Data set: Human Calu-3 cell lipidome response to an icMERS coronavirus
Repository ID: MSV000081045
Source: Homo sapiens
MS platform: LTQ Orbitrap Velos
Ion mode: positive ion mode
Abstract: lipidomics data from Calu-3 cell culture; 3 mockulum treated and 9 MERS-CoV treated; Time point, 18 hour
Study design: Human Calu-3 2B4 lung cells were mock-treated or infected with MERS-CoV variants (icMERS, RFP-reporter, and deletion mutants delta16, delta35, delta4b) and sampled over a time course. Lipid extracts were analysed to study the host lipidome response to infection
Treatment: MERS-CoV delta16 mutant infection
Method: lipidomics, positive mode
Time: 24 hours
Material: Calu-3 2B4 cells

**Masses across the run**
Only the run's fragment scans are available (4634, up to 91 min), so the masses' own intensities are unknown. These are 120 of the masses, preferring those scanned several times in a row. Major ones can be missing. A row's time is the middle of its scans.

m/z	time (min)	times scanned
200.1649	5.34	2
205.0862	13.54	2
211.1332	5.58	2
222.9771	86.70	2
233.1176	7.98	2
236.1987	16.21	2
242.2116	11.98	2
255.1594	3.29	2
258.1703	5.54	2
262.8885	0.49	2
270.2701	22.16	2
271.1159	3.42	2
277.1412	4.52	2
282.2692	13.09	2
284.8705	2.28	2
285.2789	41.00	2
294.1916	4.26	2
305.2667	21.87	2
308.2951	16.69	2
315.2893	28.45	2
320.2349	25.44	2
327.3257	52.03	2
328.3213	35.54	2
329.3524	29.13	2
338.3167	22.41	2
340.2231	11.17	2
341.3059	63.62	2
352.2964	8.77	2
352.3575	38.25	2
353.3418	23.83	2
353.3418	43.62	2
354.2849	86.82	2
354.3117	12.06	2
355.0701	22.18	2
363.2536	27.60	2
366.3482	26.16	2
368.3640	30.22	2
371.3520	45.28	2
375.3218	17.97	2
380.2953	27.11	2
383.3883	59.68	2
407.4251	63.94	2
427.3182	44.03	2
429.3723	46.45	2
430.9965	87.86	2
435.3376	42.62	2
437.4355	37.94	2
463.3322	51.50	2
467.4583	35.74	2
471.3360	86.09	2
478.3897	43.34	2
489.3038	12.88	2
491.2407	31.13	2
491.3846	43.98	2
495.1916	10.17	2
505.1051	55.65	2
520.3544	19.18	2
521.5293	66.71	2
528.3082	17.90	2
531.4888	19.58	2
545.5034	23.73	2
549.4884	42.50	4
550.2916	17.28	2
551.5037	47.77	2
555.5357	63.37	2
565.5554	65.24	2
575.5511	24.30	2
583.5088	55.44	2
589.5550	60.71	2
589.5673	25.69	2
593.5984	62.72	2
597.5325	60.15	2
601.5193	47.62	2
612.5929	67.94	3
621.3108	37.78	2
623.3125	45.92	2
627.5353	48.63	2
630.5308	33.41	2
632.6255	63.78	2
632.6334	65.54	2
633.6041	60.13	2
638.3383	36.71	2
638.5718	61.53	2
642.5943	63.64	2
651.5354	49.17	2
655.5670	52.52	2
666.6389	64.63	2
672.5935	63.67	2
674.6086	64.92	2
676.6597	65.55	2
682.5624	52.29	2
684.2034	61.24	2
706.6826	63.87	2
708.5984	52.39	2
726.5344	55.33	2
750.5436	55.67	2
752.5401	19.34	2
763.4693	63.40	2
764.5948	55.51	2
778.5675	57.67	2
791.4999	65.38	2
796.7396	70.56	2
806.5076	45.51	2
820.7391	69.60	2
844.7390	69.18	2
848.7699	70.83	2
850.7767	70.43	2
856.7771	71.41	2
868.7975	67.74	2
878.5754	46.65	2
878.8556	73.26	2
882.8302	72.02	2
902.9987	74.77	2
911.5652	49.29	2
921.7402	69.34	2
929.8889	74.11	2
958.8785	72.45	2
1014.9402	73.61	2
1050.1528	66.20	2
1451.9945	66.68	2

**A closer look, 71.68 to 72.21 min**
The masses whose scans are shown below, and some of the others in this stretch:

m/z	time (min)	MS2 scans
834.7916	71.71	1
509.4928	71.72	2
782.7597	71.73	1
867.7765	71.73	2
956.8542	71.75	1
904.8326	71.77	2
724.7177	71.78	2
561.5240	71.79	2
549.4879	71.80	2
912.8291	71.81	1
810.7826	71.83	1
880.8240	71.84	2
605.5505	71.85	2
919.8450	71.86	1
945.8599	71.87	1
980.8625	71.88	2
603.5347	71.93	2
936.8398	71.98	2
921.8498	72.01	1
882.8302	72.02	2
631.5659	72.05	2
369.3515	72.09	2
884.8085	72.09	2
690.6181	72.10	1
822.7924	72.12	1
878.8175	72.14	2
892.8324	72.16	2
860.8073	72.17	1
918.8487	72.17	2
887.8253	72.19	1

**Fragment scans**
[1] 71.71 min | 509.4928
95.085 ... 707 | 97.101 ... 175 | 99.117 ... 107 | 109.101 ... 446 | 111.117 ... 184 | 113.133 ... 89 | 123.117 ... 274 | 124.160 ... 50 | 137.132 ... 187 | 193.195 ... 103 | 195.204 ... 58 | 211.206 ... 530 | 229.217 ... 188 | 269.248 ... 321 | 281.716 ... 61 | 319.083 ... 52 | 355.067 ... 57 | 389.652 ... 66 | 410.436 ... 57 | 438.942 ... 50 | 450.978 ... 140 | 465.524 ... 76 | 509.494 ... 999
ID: Tentative composition C33H65O3+. A better scan would help confirm this. (p = 0.78).
Fragment ions: m/z 509.494 C33H65O3+ precursor | m/z 269.248 C17H33O2+ | m/z 229.217 C14H29O2+ | m/z 211.206 C14H27O+ | m/z 193.195 C14H25+ | m/z 137.132 C10H17+ | m/z 123.117 C9H15+ | m/z 113.133 C8H17+ | m/z 111.117 C8H15+ | m/z 109.101 C8H13+ | m/z 99.117 C7H15+ | m/z 97.101 C7H13+ | m/z 95.085 C7H11+

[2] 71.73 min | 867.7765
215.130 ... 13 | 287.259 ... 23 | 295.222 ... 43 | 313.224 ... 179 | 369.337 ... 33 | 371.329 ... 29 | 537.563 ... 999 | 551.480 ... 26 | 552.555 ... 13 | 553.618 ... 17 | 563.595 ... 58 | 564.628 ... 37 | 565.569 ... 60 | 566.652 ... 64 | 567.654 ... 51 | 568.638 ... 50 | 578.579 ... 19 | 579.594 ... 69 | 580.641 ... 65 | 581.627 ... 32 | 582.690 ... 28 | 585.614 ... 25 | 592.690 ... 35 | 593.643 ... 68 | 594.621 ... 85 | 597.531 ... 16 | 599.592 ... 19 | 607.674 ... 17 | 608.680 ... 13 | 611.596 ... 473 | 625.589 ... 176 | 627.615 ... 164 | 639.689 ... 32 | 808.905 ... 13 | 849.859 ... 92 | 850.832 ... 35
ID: Tentative composition C57H103O5+.
Fragment ions: m/z 611.596 C39H79O4+ | m/z 537.563 C36H73O2+

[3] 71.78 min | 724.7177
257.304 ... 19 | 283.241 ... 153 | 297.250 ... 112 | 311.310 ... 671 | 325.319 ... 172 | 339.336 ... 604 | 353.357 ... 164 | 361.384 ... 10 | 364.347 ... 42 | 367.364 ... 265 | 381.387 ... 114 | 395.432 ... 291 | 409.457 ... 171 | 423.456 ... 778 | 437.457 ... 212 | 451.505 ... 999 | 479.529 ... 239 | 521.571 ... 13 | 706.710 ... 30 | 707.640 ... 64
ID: Tentative composition C46H94NO4+. Some main peaks are unassigned, so the spectrum may be mixed.

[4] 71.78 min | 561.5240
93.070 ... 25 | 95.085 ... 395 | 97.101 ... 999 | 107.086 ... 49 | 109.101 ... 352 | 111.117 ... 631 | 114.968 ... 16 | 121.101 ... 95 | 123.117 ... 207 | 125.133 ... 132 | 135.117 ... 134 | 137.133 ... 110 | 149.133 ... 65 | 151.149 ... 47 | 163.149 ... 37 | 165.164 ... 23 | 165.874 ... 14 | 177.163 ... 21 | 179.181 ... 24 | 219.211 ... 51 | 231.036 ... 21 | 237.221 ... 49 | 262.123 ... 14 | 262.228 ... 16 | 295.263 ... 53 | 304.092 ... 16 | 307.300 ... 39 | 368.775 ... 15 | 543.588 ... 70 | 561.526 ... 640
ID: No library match. Tentative formulas, best first: C37H69O3+ 0.88. If C37H69O3+: peaks explained: 295.263 C19H35O2+, 237.221 C16H29O+, 219.211 C16H27+, 151.149 C11H19+, 149.133 C11H17+, 137.133 C10H17+, 135.117 C10H15+, 125.133 C9H17+, 123.117 C9H15+, 121.101 C9H13+, 111.117 C8H15+, 109.101 C8H13+, 107.086 C8H11+, 97.101 C7H13+, 95.085 C7H11+.

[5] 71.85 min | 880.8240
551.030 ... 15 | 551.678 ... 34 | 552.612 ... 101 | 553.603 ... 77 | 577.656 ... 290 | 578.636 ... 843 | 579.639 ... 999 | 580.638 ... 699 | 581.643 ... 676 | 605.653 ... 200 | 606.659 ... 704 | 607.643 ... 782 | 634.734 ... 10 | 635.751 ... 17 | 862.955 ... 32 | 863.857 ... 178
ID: Tentative composition C55H108NO6+. What was isolated is the M+2 isotope of that ion.

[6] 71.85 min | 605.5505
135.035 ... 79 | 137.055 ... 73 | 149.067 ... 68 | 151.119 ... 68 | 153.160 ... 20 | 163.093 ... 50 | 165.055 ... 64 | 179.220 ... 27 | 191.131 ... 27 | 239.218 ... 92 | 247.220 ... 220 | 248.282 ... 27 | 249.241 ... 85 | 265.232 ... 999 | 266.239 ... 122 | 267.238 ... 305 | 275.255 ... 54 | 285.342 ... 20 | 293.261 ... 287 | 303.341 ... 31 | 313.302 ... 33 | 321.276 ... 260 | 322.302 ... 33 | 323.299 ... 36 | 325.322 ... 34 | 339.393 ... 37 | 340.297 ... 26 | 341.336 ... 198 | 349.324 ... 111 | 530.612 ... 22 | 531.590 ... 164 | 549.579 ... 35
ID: Ion formula C39H73O4+; adduct and structure open. A better scan would help confirm this.

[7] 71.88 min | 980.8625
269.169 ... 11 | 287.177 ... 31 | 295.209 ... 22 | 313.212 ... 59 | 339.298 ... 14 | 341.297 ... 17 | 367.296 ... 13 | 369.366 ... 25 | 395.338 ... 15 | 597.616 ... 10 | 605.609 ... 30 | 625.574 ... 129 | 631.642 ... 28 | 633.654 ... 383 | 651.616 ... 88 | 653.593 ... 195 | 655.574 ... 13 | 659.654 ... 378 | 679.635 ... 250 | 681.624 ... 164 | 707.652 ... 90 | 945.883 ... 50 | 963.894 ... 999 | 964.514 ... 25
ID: Tentative composition C63H114NO6+.

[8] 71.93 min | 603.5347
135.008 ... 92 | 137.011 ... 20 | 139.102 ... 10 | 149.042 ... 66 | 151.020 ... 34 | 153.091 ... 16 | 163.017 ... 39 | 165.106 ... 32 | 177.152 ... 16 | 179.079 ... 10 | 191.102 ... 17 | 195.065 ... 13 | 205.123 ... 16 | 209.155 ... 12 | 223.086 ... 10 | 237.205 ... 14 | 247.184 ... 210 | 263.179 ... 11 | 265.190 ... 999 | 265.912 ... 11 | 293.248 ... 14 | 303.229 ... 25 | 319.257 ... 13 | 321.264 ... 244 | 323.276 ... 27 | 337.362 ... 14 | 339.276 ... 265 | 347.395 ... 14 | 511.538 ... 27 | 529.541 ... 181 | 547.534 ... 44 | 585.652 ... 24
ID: Ion formula C39H71O4+; adduct and structure open. A better scan would help confirm this. Some main peaks are unassigned, so the spectrum may be mixed.

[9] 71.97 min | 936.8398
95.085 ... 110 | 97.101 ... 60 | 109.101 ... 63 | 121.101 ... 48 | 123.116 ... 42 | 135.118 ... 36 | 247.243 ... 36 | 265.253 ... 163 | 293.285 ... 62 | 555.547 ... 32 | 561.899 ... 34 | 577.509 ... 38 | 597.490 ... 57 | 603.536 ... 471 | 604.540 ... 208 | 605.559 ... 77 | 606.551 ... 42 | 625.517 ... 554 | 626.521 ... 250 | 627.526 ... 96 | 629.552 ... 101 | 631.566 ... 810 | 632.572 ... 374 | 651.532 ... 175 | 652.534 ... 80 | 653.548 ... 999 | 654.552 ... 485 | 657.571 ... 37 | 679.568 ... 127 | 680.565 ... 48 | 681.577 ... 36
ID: Tentative composition C61H110NO5+.

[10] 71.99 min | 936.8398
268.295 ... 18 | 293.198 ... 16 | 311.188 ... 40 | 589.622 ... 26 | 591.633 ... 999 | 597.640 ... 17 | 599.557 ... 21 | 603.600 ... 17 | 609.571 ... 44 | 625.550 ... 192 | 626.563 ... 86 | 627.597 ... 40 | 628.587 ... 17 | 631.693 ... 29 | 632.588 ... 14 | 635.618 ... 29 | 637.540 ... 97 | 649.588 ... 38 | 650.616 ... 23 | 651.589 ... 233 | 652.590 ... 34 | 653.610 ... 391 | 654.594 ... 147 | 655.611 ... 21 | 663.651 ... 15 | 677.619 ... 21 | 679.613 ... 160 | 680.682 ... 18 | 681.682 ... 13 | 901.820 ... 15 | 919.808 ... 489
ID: Tentative composition C61H110NO5+. A better scan would help confirm this. (p = 0.78).
Fragment ions: m/z 654.594 C44H78O3+• | m/z 653.610 C41H81O5+

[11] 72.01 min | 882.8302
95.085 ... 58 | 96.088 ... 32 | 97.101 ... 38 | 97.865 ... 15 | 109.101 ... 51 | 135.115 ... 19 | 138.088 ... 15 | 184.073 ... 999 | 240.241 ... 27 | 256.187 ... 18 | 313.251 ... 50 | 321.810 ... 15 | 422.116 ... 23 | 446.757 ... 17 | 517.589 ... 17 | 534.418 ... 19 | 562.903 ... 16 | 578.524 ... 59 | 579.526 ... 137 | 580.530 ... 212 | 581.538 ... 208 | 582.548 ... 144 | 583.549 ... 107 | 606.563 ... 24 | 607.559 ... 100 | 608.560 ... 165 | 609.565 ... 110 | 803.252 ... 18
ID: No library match. Formula: undetermined. Low-mass fragments fit 109.101 C8H13+, 95.085 C7H11+.

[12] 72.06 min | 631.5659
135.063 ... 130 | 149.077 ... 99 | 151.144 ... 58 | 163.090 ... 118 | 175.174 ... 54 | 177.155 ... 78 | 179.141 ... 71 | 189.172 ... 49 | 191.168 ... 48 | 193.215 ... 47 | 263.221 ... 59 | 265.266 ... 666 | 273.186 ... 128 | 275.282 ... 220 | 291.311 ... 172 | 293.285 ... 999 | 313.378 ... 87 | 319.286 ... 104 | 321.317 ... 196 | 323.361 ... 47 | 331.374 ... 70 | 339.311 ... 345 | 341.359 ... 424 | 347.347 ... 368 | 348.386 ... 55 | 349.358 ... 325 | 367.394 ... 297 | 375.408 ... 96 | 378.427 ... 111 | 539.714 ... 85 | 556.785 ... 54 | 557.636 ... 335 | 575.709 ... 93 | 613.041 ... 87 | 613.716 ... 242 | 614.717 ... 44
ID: Tentative composition C41H75O4+.

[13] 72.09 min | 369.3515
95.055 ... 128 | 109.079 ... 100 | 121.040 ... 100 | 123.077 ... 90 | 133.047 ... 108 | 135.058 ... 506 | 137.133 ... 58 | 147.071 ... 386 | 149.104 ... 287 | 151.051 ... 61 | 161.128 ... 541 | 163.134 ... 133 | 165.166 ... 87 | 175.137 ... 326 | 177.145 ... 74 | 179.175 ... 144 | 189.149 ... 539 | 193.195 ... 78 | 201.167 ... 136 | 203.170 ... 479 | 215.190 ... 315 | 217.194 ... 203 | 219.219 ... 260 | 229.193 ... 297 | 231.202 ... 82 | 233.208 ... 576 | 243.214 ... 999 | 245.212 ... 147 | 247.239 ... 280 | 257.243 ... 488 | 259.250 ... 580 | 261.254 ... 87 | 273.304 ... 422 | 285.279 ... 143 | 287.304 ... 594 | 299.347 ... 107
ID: Tentative composition C27H45+. A better scan would help confirm this. Some main peaks are unassigned, so the spectrum may be mixed.

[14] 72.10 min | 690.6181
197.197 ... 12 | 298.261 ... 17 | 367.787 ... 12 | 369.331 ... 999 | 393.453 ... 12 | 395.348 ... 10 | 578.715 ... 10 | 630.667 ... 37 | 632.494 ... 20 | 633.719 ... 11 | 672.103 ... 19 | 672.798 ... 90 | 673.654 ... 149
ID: Tentative composition C47H80NO2+. A better scan would help confirm this. Some main peaks are unassigned, so the spectrum may be mixed.

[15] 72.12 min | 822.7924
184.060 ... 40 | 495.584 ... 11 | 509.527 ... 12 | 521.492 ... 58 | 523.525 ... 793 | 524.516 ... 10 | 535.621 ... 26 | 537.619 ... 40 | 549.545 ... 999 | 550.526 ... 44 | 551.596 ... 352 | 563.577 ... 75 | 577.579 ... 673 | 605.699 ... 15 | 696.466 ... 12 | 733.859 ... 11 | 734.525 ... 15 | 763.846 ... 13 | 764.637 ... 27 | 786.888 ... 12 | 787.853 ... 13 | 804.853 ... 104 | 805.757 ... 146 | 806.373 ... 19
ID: Tentative composition C52H104NO5+. A better scan would help confirm this.

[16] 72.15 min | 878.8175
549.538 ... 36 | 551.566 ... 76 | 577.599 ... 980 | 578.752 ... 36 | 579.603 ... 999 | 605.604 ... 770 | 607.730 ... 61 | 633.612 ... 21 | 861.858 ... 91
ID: Tentative composition C55H108NO6+. A better scan would help confirm this.

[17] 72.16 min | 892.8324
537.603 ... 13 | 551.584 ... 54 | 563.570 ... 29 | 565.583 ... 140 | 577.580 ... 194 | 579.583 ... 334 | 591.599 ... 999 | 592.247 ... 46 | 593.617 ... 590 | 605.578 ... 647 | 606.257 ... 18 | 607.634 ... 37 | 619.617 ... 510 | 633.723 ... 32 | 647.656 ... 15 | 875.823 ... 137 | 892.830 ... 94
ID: Ion formula C56H110NO6+; adduct and structure open. A better scan would help confirm this.

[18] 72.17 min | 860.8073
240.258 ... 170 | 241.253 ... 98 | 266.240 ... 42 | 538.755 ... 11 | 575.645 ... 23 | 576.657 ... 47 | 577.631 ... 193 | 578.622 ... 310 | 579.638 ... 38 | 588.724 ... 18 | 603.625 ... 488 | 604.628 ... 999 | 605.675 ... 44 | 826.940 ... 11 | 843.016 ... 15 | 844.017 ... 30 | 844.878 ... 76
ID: Tentative composition C55H106NO5+.

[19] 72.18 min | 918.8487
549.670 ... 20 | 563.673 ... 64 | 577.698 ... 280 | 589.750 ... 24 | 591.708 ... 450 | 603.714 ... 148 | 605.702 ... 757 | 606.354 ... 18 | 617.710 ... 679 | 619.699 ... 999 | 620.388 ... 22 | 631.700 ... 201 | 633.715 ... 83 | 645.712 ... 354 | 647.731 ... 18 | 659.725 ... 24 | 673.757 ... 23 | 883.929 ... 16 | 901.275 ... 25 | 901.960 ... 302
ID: Tentative composition C58H112NO6+.

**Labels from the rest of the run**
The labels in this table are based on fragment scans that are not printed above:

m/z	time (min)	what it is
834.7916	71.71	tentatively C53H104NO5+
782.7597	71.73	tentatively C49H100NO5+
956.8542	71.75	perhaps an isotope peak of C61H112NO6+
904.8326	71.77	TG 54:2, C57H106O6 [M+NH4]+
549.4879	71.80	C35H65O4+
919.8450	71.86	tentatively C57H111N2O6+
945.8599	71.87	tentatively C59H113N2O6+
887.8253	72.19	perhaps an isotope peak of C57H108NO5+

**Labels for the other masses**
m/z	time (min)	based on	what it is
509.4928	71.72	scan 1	tentatively C33H65O3+
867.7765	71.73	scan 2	tentatively C57H103O5+
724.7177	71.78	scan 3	tentatively C46H94NO4+ (the spectrum may be mixed)
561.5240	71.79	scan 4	unassigned
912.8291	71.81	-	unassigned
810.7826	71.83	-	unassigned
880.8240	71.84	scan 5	perhaps an isotope peak of C55H108NO6+
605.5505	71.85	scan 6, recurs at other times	probably C39H73O4+ (perhaps background, or a peak's tail)
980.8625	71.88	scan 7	tentatively C63H114NO6+
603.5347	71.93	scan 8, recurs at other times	probably C39H71O4+ (the spectrum may be mixed) (perhaps background, or a peak's tail)
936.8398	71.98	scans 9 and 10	tentatively C61H110NO5+
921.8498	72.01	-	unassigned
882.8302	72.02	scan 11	unassigned
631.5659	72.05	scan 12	tentatively C41H75O4+
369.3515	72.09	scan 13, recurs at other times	tentatively C27H45+ (the spectrum may be mixed) (perhaps background, or a peak's tail)
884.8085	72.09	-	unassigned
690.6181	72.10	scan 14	tentatively C47H80NO2+ (the spectrum may be mixed)
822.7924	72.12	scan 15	tentatively C52H104NO5+
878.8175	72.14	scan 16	tentatively C55H108NO6+
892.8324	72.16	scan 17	probably C56H110NO6+
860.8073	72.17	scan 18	tentatively C55H106NO5+
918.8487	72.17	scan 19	tentatively C58H112NO6+